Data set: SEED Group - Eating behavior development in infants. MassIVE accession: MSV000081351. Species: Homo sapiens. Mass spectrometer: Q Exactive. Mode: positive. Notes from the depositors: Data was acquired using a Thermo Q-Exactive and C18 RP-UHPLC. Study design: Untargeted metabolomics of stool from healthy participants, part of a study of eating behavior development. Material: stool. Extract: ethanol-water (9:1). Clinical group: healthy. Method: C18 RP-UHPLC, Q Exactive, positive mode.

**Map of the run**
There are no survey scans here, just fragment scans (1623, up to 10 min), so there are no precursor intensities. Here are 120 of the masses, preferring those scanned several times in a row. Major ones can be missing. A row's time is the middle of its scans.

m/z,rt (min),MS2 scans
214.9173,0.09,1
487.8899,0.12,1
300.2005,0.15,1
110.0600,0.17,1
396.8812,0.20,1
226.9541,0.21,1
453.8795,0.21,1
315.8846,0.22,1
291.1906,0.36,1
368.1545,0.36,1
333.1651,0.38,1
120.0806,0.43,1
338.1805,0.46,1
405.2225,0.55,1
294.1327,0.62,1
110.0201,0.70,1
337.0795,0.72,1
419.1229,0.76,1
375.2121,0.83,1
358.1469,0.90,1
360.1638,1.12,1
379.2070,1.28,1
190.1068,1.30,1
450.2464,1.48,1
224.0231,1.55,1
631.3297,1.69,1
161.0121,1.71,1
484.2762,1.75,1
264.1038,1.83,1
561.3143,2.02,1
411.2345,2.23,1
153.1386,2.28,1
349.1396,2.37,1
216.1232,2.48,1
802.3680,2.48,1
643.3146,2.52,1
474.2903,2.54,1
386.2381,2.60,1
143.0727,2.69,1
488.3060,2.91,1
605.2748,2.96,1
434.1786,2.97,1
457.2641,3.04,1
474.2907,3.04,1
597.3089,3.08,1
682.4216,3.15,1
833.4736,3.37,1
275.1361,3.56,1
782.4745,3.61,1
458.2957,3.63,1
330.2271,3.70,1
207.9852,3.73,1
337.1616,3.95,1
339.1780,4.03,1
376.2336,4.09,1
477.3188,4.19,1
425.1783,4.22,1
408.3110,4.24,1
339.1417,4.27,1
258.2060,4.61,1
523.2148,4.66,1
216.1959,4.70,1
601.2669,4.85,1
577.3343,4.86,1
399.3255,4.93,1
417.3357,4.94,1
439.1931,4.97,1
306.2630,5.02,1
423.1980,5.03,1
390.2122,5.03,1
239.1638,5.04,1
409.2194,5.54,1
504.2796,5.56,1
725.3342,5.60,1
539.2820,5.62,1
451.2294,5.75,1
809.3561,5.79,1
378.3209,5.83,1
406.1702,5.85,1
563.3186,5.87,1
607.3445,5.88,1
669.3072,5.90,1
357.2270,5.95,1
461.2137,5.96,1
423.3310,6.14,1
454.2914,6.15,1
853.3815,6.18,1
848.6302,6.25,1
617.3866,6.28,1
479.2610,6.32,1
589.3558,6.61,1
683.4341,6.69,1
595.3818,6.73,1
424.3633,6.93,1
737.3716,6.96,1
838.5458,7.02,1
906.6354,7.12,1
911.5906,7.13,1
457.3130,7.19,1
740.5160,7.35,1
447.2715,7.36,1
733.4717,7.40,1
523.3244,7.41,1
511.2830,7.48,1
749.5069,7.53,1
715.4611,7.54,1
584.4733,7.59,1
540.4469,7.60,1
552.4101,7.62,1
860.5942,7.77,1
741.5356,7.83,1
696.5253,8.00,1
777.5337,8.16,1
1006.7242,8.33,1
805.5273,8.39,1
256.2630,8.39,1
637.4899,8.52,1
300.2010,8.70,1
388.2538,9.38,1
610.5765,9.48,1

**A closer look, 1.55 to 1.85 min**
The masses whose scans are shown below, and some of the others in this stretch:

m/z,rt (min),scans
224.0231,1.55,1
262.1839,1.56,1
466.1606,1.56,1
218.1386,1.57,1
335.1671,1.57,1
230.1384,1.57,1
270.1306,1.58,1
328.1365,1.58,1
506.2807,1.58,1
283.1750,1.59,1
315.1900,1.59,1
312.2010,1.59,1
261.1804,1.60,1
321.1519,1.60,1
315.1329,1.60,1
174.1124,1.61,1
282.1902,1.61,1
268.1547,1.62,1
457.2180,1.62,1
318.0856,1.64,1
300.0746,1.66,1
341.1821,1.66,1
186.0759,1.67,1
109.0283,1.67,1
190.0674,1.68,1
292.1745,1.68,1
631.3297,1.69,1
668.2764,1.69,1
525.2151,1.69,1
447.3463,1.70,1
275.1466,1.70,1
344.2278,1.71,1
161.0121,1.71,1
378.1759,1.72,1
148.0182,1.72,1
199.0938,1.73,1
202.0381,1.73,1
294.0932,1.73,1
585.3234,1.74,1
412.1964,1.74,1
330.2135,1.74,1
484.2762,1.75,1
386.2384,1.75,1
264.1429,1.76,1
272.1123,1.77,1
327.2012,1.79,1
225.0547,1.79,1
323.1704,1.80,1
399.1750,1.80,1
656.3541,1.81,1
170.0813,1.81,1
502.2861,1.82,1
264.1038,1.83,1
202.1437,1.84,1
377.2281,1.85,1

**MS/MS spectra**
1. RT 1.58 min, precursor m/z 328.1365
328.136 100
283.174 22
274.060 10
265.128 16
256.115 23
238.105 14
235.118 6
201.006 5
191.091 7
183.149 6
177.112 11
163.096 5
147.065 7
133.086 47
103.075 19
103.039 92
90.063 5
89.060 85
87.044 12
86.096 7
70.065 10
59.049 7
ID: Tentative formulas, best first: C13H23NNaO7+ 0.16. Small ions: 147.065 C6H11O4+, 103.075 C5H11O2+, 103.039 C4H7O3+, 89.060 C4H9O2+, 87.044 C4H7O2+, 86.096 C5H12N+, 70.065 C4H8N+, 59.049 C3H7O+. Often a marker: 89.060 (polyethylene glycol unit); isomers are possible.

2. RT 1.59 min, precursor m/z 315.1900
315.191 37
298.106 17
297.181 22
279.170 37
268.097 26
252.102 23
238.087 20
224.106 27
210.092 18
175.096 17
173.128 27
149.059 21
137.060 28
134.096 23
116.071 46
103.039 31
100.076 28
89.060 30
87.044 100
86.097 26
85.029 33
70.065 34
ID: Tentative formulas, best first: C15H27N2O5+ 0.58. The first would be C15H26N2O5 as [M+H]+. Assuming C15H27N2O5+: peaks explained: 297.181 C15H25N2O4+, 279.170 C15H23N2O3+, 175.096 C8H15O4+, 173.128 C8H17N2O2+, 149.059 C9H9O2+, 137.060 C8H9O2+, 134.096 C9H12N+, 116.071 C5H10NO2+, 103.039 C4H7O3+, 100.076 C5H10NO+, 89.060 C4H9O2+, 87.044 C4H7O2+, 86.097 C5H12N+, 85.029 C4H5O2+, 70.065 C4H8N+. Mass differences fit 2 H2O to 279.170.

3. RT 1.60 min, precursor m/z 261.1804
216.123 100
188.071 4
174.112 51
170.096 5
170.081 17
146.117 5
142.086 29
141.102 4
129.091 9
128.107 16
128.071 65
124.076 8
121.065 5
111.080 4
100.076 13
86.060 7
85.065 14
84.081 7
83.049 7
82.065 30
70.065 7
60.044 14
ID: Best ion formula, uncertain: C12H25N2O4+. (p = 0.63).
Peak formulas, by exact mass: 60.044 C2H6NO+; 70.065 C4H8N+ (C8H17NO4 lost); 82.065 C5H8N+ (C7H17NO4 lost); 83.049 C5H7O+ (C7H18N2O3 lost); 84.081 C5H10N+ (C7H15NO4 lost); 85.065 C5H9O+ (C7H16N2O3 lost); 86.060 C4H8NO+ (C8H17NO3 lost); 100.076 C5H10NO+ (C7H15NO3 lost); 111.080 C7H11O+ (C5H14N2O3 lost); 121.065 C8H9O+; 124.076 C7H10NO+; 128.071 C6H10NO2+ (C6H15NO2 lost); 128.107 C7H14NO+ (C5H11NO3 lost); 129.091 C7H13O2+ (C5H12N2O2 lost); 141.102 C7H13N2O+ (C5H12O3 lost); 142.086 C7H12NO2+ (C5H13NO2 lost); 146.117 C7H16NO2+ (C5H9NO2 lost); 174.112 C8H16NO3+ (C4H9NO lost); 216.123 C10H18NO4+ (C2H7N lost)

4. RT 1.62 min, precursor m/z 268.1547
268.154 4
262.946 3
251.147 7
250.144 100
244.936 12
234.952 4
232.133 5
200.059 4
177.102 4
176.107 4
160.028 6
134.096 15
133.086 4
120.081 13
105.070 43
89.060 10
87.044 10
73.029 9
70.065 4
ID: Composition C14H22NO4+; not identified further. (p = 1.00).
Peak formulas, by exact mass: 73.029 C3H5O2+ (C11H17NO2 lost); 87.044 C4H7O2+ (C10H15NO2 lost); 105.070 C8H9+ (C6H13NO4 lost); 120.081 C8H10N+ (C6H12O4 lost); 134.096 C9H12N+ (C5H10O4 lost); 232.133 C14H18NO2+ (2 H2O lost); 250.144 C14H20NO3+ (H2O lost); 268.154 C14H22NO4+ (precursor)

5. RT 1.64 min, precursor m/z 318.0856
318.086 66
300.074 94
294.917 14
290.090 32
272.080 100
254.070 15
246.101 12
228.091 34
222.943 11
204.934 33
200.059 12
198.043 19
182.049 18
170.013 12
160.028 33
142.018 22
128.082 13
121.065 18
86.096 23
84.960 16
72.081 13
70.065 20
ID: Mass differences fit H2O to 300.074, CO to 290.090, CH2O2 to 272.080, CH2O2 + H2O to 254.070. Small ions: 128.082 C5H10N3O+, 121.065 C8H9O+, 86.096 C5H12N+, 72.081 C4H10N+, 70.065 C4H8N+. Often a marker: 86.096 (leucine or isoleucine immonium), 70.065 (proline immonium); isomers are possible.

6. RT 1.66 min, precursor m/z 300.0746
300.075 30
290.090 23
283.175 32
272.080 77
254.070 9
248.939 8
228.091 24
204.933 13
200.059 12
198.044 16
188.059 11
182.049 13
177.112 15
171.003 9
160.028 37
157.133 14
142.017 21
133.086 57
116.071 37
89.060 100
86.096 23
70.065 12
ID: Tentative formulas, best first: C9H18NO8S+ 0.38; C12H15ClN3O4+ 0.09. Mass differences fit CO to 272.080. Small ions: 116.071 C5H10NO2+, 89.060 C4H9O2+, 86.096 C5H12N+, 70.065 C4H8N+. Often a marker: 89.060 (polyethylene glycol unit), 86.096 (leucine or isoleucine immonium); isomers are possible.

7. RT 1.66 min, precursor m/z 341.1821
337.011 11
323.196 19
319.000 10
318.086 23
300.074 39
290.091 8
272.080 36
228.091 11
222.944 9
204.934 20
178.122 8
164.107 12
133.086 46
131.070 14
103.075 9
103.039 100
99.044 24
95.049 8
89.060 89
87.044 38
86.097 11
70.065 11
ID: Small ions: 164.107 C10H14NO+, 131.070 C6H11O3+, 103.075 C5H11O2+, 103.039 C4H7O3+, 99.044 C5H7O2+, 95.049 C6H7O+, 89.060 C4H9O2+, 87.044 C4H7O2+, 86.097 C5H12N+, 70.065 C4H8N+. Often a marker: 89.060 (polyethylene glycol unit); isomers are possible.

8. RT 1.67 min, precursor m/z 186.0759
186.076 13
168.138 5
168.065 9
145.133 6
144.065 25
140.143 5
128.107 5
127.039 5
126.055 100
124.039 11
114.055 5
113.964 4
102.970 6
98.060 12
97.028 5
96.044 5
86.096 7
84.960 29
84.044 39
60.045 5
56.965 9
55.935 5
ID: Composition C8H12NO4+; not identified further. (p = 1.00).
Candidates for C8H13NO5 [M+H-H2O]+, with the chance of each: CC(=O)NC1C2OCC(O2)C(O)C1O, p=17%; other, p=83%
Peak formulas, by exact mass: 60.045 C2H6NO+ (C6H6O3 lost); 84.044 C4H6NO+ (C4H6O3 lost); 86.096 C5H12N+ (C3O4 lost); 96.044 C5H6NO+ (C3H6O3 lost); 97.028 C5H5O2+ (C3H7NO2 lost); 98.060 C5H8NO+ (C3H4O3 lost); 114.055 C5H8NO2+ (C3H4O2 lost); 124.039 C6H6NO2+ (C2H6O2 lost); 126.055 C6H8NO2+ (C2H4O2 lost); 127.039 C6H7O3+ (C2H5NO lost); 144.065 C6H10NO3+ (C2H2O lost); 168.065 C8H10NO3+ (H2O lost); 186.076 C8H12NO4+ (precursor)

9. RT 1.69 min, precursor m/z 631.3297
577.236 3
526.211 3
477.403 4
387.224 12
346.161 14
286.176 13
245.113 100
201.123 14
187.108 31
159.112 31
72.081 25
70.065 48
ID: C27H47N6O11+; most likely C27H46N6O11 as [M+H]+. No structure assigned. (p = 0.98).
Peak formulas, by exact mass: 70.065 C4H8N+; 72.081 C4H10N+; 159.112 C7H15N2O2+; 187.108 C8H15N2O3+; 201.123 C9H17N2O3+; 245.113 C10H17N2O5+; 286.176 C13H24N3O4+; 346.161 C14H24N3O7+; 387.224 C17H31N4O6+

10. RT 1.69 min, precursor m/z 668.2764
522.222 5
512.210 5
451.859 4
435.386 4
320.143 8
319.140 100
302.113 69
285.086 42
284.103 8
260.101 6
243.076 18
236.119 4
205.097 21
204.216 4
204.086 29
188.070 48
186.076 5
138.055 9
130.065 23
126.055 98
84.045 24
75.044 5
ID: C29H42N5O13+; most likely C29H41N5O13 as [M+H]+. No structure assigned. (p = 0.92).
Peak formulas, by exact mass: 75.044 C3H7O2+; 84.045 C4H6NO+; 126.055 C6H8NO2+; 130.065 C9H8N+; 138.055 C7H8NO2+; 188.070 C11H10NO2+; 204.086 C8H14NO5+; 205.097 C11H13N2O2+; 236.119 C15H14N3+; 243.076 C13H11N2O3+; 284.103 C15H14N3O3+; 302.113 C15H16N3O4+; 512.210 C19H34N3O13+ (C10H8N2 lost); 522.222 C28H32N3O7+

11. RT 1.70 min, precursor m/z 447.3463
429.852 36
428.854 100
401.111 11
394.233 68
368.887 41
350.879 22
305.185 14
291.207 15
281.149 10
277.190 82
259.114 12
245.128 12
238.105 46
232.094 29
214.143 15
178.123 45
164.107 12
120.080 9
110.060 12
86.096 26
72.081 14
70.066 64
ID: Small ions: 164.107 C10H14NO+, 120.080 C8H10N+, 110.060 C6H8NO+, 86.096 C5H12N+, 72.081 C4H10N+, 70.066 C4H8N+. Often a marker: 86.096 (leucine or isoleucine immonium), 70.066 (proline immonium); isomers are possible.

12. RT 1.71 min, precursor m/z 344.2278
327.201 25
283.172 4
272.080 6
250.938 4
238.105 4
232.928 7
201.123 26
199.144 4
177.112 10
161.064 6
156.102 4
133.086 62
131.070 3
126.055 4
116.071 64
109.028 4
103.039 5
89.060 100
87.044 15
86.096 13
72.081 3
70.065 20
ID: Composition C14H34NO8+; not identified further. (p = 1.00). Class: Organooxygen compounds.
Peak formulas, by exact mass: 87.044 C4H7O2+; 89.060 C4H9O2+; 103.039 C4H7O3+; 177.112 C8H17O4+; 327.201 C14H31O8+ (NH3 lost)

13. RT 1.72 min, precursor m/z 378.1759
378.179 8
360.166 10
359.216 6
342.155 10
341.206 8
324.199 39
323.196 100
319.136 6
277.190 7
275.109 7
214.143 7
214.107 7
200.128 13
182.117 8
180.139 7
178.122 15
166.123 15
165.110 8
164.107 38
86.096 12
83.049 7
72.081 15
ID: Mass differences fit 2 H2O to 342.155. Small ions: 166.123 C10H16NO+, 164.107 C10H14NO+, 86.096 C5H12N+, 83.049 C5H7O+, 72.081 C4H10N+.

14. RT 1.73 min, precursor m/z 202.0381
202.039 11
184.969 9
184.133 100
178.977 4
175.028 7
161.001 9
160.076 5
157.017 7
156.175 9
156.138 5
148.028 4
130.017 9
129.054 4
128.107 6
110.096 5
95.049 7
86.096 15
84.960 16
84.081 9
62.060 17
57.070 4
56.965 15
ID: Small ions: 95.049 C6H7O+, 62.060 C2H8NO+.

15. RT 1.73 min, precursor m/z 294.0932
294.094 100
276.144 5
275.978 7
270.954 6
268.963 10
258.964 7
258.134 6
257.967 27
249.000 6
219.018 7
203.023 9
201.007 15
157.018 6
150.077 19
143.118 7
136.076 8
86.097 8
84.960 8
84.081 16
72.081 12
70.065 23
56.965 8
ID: Small ions: 150.077 C6H8N5+, 136.076 C8H10NO+, 86.097 C5H12N+, 84.081 C5H10N+, 72.081 C4H10N+, 70.065 C4H8N+. Often a marker: 136.076 (tyrosine immonium), 86.097 (leucine or isoleucine immonium), 84.081 (lysine or pipecolate immonium); isomers are possible.

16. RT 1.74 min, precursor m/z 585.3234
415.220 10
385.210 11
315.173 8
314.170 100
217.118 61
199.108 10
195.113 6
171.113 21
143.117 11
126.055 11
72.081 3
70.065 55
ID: C26H45N6O9+; most likely C26H44N6O9 as [M+H]+. No structure assigned. (p = 0.99). Class: Polypeptides.
Peak formulas, by exact mass: 70.065 C4H8N+; 126.055 C6H8NO2+; 143.117 C7H15N2O+; 171.113 C8H15N2O2+; 195.113 C10H15N2O2+; 199.108 C9H15N2O3+; 217.118 C9H17N2O4+; 314.170 C14H24N3O5+; 385.210 C19H31NO7+•

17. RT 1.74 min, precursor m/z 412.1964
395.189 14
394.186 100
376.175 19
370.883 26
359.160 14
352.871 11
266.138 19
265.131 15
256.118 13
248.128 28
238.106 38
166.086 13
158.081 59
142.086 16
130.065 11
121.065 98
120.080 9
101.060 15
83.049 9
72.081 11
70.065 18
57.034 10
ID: C20H30NO8+; most likely C20H29NO8 as [M+H]+. No structure assigned. (p = 0.90).
Peak formulas, by exact mass: 57.034 C3H5O+; 70.065 C4H8N+; 72.081 C4H10N+; 83.049 C5H7O+; 101.060 C5H9O2+; 120.080 C8H10N+; 121.065 C8H9O+; 130.065 C9H8N+; 142.086 C7H12NO2+; 158.081 C7H12NO3+; 166.086 C9H12NO2+; 248.128 C14H18NO3+ (C6H12O5 lost); 256.118 C12H18NO5+ (C8H12O3 lost); 265.131 C14H19NO4+•; 266.138 C14H20NO4+ (C6H10O4 lost); 376.175 C20H26NO6+ (2 H2O lost); 394.186 C20H28NO7+ (H2O lost)

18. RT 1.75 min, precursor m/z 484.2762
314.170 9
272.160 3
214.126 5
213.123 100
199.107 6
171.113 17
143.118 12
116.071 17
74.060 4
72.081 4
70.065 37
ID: C22H38N5O7+; most likely C22H37N5O7 as [M+H]+. No structure assigned. (p = 1.00). Class: Polypeptides.
Candidates for C22H37N5O7 [M+H]+, with the chance of each: CC(N)C(=O)NC(C(=O)NC(C(=O)N1CCCC1C(=O)N1CCCC1C(=O)O)C(C)O)C(C)C (in silico), p=16%; other, p=84%
Peak formulas, by exact mass: 70.065 C4H8N+; 72.081 C4H10N+; 116.071 C5H10NO2+; 143.118 C7H15N2O+; 171.113 C8H15N2O2+; 199.107 C9H15N2O3+; 213.123 C10H17N2O3+; 314.170 C14H24N3O5+ (C8H14N2O2 lost)

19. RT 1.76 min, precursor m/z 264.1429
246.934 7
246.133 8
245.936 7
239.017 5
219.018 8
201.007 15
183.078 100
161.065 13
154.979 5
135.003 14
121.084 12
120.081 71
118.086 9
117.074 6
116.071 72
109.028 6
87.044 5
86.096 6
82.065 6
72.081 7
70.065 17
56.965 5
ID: Small ions: 120.081 C8H10N+, 118.086 C5H12NO2+, 116.071 C5H10NO2+, 87.044 C4H7O2+, 86.096 C5H12N+, 82.065 C5H8N+, 72.081 C4H10N+, 70.065 C4H8N+. Often a marker: 120.081 (phenylalanine immonium), 70.065 (proline immonium); isomers are possible.

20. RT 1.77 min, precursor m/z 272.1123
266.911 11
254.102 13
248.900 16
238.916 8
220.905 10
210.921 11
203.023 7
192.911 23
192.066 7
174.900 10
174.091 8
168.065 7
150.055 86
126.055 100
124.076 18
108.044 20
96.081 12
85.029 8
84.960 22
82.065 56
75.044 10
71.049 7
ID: C12H18NO6+; most likely C12H17NO6 as [M+H]+. No structure assigned. (p = 0.98).
Peak formulas, by exact mass: 71.049 C4H7O+; 75.044 C3H7O2+ (C9H11NO4 lost); 82.065 C5H8N+ (C7H10O6 lost); 85.029 C4H5O2+ (C8H13NO4 lost); 96.081 C6H10N+ (C6H8O6 lost); 108.044 C6H6NO+ (C6H12O5 lost); 124.076 C7H10NO+ (C5H8O5 lost); 126.055 C6H8NO2+ (C6H10O4 lost); 150.055 C8H8NO2+ (C4H10O4 lost); 168.065 C8H10NO3+ (C4H8O3 lost); 174.091 C11H12NO+; 192.066 C10H10NO3+; 254.102 C12H16NO5+ (H2O lost)

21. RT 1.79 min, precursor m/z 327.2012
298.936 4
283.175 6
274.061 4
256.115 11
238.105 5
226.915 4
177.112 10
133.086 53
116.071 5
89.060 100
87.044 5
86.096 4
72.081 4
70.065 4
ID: Best structure, with high confidence: heptaethylene glycol, OCCOCCOCCOCCOCCOCCOCCO (C14H30O8, [M+H]+). (p = 0.95). Class: Organooxygen compounds.
Candidates for C14H30O8 [M+H]+, with the chance of each: heptaethylene glycol, OCCOCCOCCOCCOCCOCCOCCO, p=95%; other, p=5%
Peak formulas, by exact mass: 87.044 C4H7O2+; 89.060 C4H9O2+; 177.112 C8H17O4+ (C6H14O4 lost); 283.175 C12H27O7+ (C2H4O lost)

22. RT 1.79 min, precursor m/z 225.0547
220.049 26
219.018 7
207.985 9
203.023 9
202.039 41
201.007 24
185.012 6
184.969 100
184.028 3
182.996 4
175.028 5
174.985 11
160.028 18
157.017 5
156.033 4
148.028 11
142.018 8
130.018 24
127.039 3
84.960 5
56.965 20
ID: Reads as calcium adduct ion (CaC8H13N2O3+). (p = 0.59)

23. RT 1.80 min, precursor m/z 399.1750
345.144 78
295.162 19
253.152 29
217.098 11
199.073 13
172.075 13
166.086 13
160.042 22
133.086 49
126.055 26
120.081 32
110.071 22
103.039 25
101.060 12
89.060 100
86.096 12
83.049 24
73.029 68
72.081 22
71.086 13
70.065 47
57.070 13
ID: Tentative formulas, best first: C18H27N2O8+ 0.16. Mass differences fit 3 H2O to 345.144. Small ions: 126.055 C6H8NO2+, 120.081 C8H10N+, 110.071 C5H8N3+, 103.039 C4H7O3+, 101.060 C5H9O2+, 89.060 C4H9O2+, 86.096 C5H12N+, 83.049 C5H7O+, 73.029 C3H5O2+, 72.081 C4H10N+, 71.086 C5H11+, 70.065 C4H8N+, 57.070 C4H9+. Often a marker: 120.081 (phenylalanine immonium), 110.071 (histidine immonium), 89.060 (polyethylene glycol unit); isomers are possible.

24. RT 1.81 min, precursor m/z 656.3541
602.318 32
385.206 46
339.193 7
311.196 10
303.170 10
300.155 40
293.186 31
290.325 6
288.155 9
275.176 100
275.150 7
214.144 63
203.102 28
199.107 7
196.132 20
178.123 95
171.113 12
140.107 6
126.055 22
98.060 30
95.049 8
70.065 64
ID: Small ions: 171.113 C8H15N2O2+, 126.055 C6H8NO2+, 98.060 C5H8NO+, 95.049 C6H7O+, 70.065 C4H8N+. Often a marker: 70.065 (proline immonium); isomers are possible.

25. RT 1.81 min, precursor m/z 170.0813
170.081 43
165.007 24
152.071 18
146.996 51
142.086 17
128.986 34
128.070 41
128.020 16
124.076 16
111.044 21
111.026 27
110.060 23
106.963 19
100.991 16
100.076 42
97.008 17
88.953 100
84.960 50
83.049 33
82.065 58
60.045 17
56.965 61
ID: Best ion formula, uncertain: C8H12NO3+. Much of the strong signal is not assigned to this ion.

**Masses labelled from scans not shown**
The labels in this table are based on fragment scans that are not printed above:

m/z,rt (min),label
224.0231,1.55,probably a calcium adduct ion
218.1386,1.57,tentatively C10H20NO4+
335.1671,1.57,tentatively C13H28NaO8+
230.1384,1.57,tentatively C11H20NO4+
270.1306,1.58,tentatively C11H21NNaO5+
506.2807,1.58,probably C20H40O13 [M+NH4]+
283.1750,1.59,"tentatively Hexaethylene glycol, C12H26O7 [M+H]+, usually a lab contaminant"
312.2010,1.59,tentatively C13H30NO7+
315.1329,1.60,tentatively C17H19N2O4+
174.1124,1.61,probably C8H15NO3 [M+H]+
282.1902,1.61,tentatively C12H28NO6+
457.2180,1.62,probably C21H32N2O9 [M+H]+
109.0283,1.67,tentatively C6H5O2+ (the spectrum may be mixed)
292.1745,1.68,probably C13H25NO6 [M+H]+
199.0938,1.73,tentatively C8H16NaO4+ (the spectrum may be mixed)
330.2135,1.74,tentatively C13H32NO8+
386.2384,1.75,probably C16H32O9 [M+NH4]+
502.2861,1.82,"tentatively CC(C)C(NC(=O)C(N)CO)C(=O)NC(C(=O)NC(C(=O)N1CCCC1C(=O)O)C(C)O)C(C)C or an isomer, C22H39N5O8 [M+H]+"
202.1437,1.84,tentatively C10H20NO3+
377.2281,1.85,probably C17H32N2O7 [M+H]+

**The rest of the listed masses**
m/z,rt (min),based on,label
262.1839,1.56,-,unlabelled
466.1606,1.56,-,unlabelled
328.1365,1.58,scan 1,unlabelled
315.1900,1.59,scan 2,unlabelled
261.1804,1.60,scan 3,tentatively C12H25N2O4+
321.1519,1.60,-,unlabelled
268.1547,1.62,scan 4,C14H22NO4+
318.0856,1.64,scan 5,unlabelled
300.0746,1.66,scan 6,unlabelled
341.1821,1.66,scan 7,unlabelled
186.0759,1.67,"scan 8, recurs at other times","C8H12NO4+ (perhaps background, or a peak's tail)"
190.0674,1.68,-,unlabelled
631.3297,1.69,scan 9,probably C27H46N6O11 [M+H]+
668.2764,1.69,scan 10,probably C29H41N5O13 [M+H]+
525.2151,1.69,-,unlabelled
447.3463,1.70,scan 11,unlabelled
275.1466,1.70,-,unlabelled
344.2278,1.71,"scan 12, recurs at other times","C14H34NO8+ (perhaps background, or a peak's tail)"
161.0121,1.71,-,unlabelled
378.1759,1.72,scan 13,unlabelled
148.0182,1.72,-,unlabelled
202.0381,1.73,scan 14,unlabelled
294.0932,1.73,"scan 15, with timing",probably [M+Na]+ of the molecule that gives 272.1123 (C12H17NO6)
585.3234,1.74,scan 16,probably C26H44N6O9 [M+H]+
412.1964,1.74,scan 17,probably C20H29NO8 [M+H]+
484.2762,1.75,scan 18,probably C22H37N5O7 [M+H]+
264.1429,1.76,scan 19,unlabelled
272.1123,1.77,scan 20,probably C12H17NO6 [M+H]+
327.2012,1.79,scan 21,"heptaethylene glycol, C14H30O8 [M+H]+, usually a lab contaminant"
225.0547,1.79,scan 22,probably a calcium adduct ion
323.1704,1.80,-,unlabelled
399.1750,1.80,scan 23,unlabelled
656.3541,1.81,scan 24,unlabelled
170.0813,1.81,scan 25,tentatively C8H12NO3+ (the spectrum may be mixed)
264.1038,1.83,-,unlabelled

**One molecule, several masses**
- At 1.77 min, 2 masses probably come from one molecule, C12H17NO6: 272.1123 [M+H]+ and 294.0932 [M+Na]+.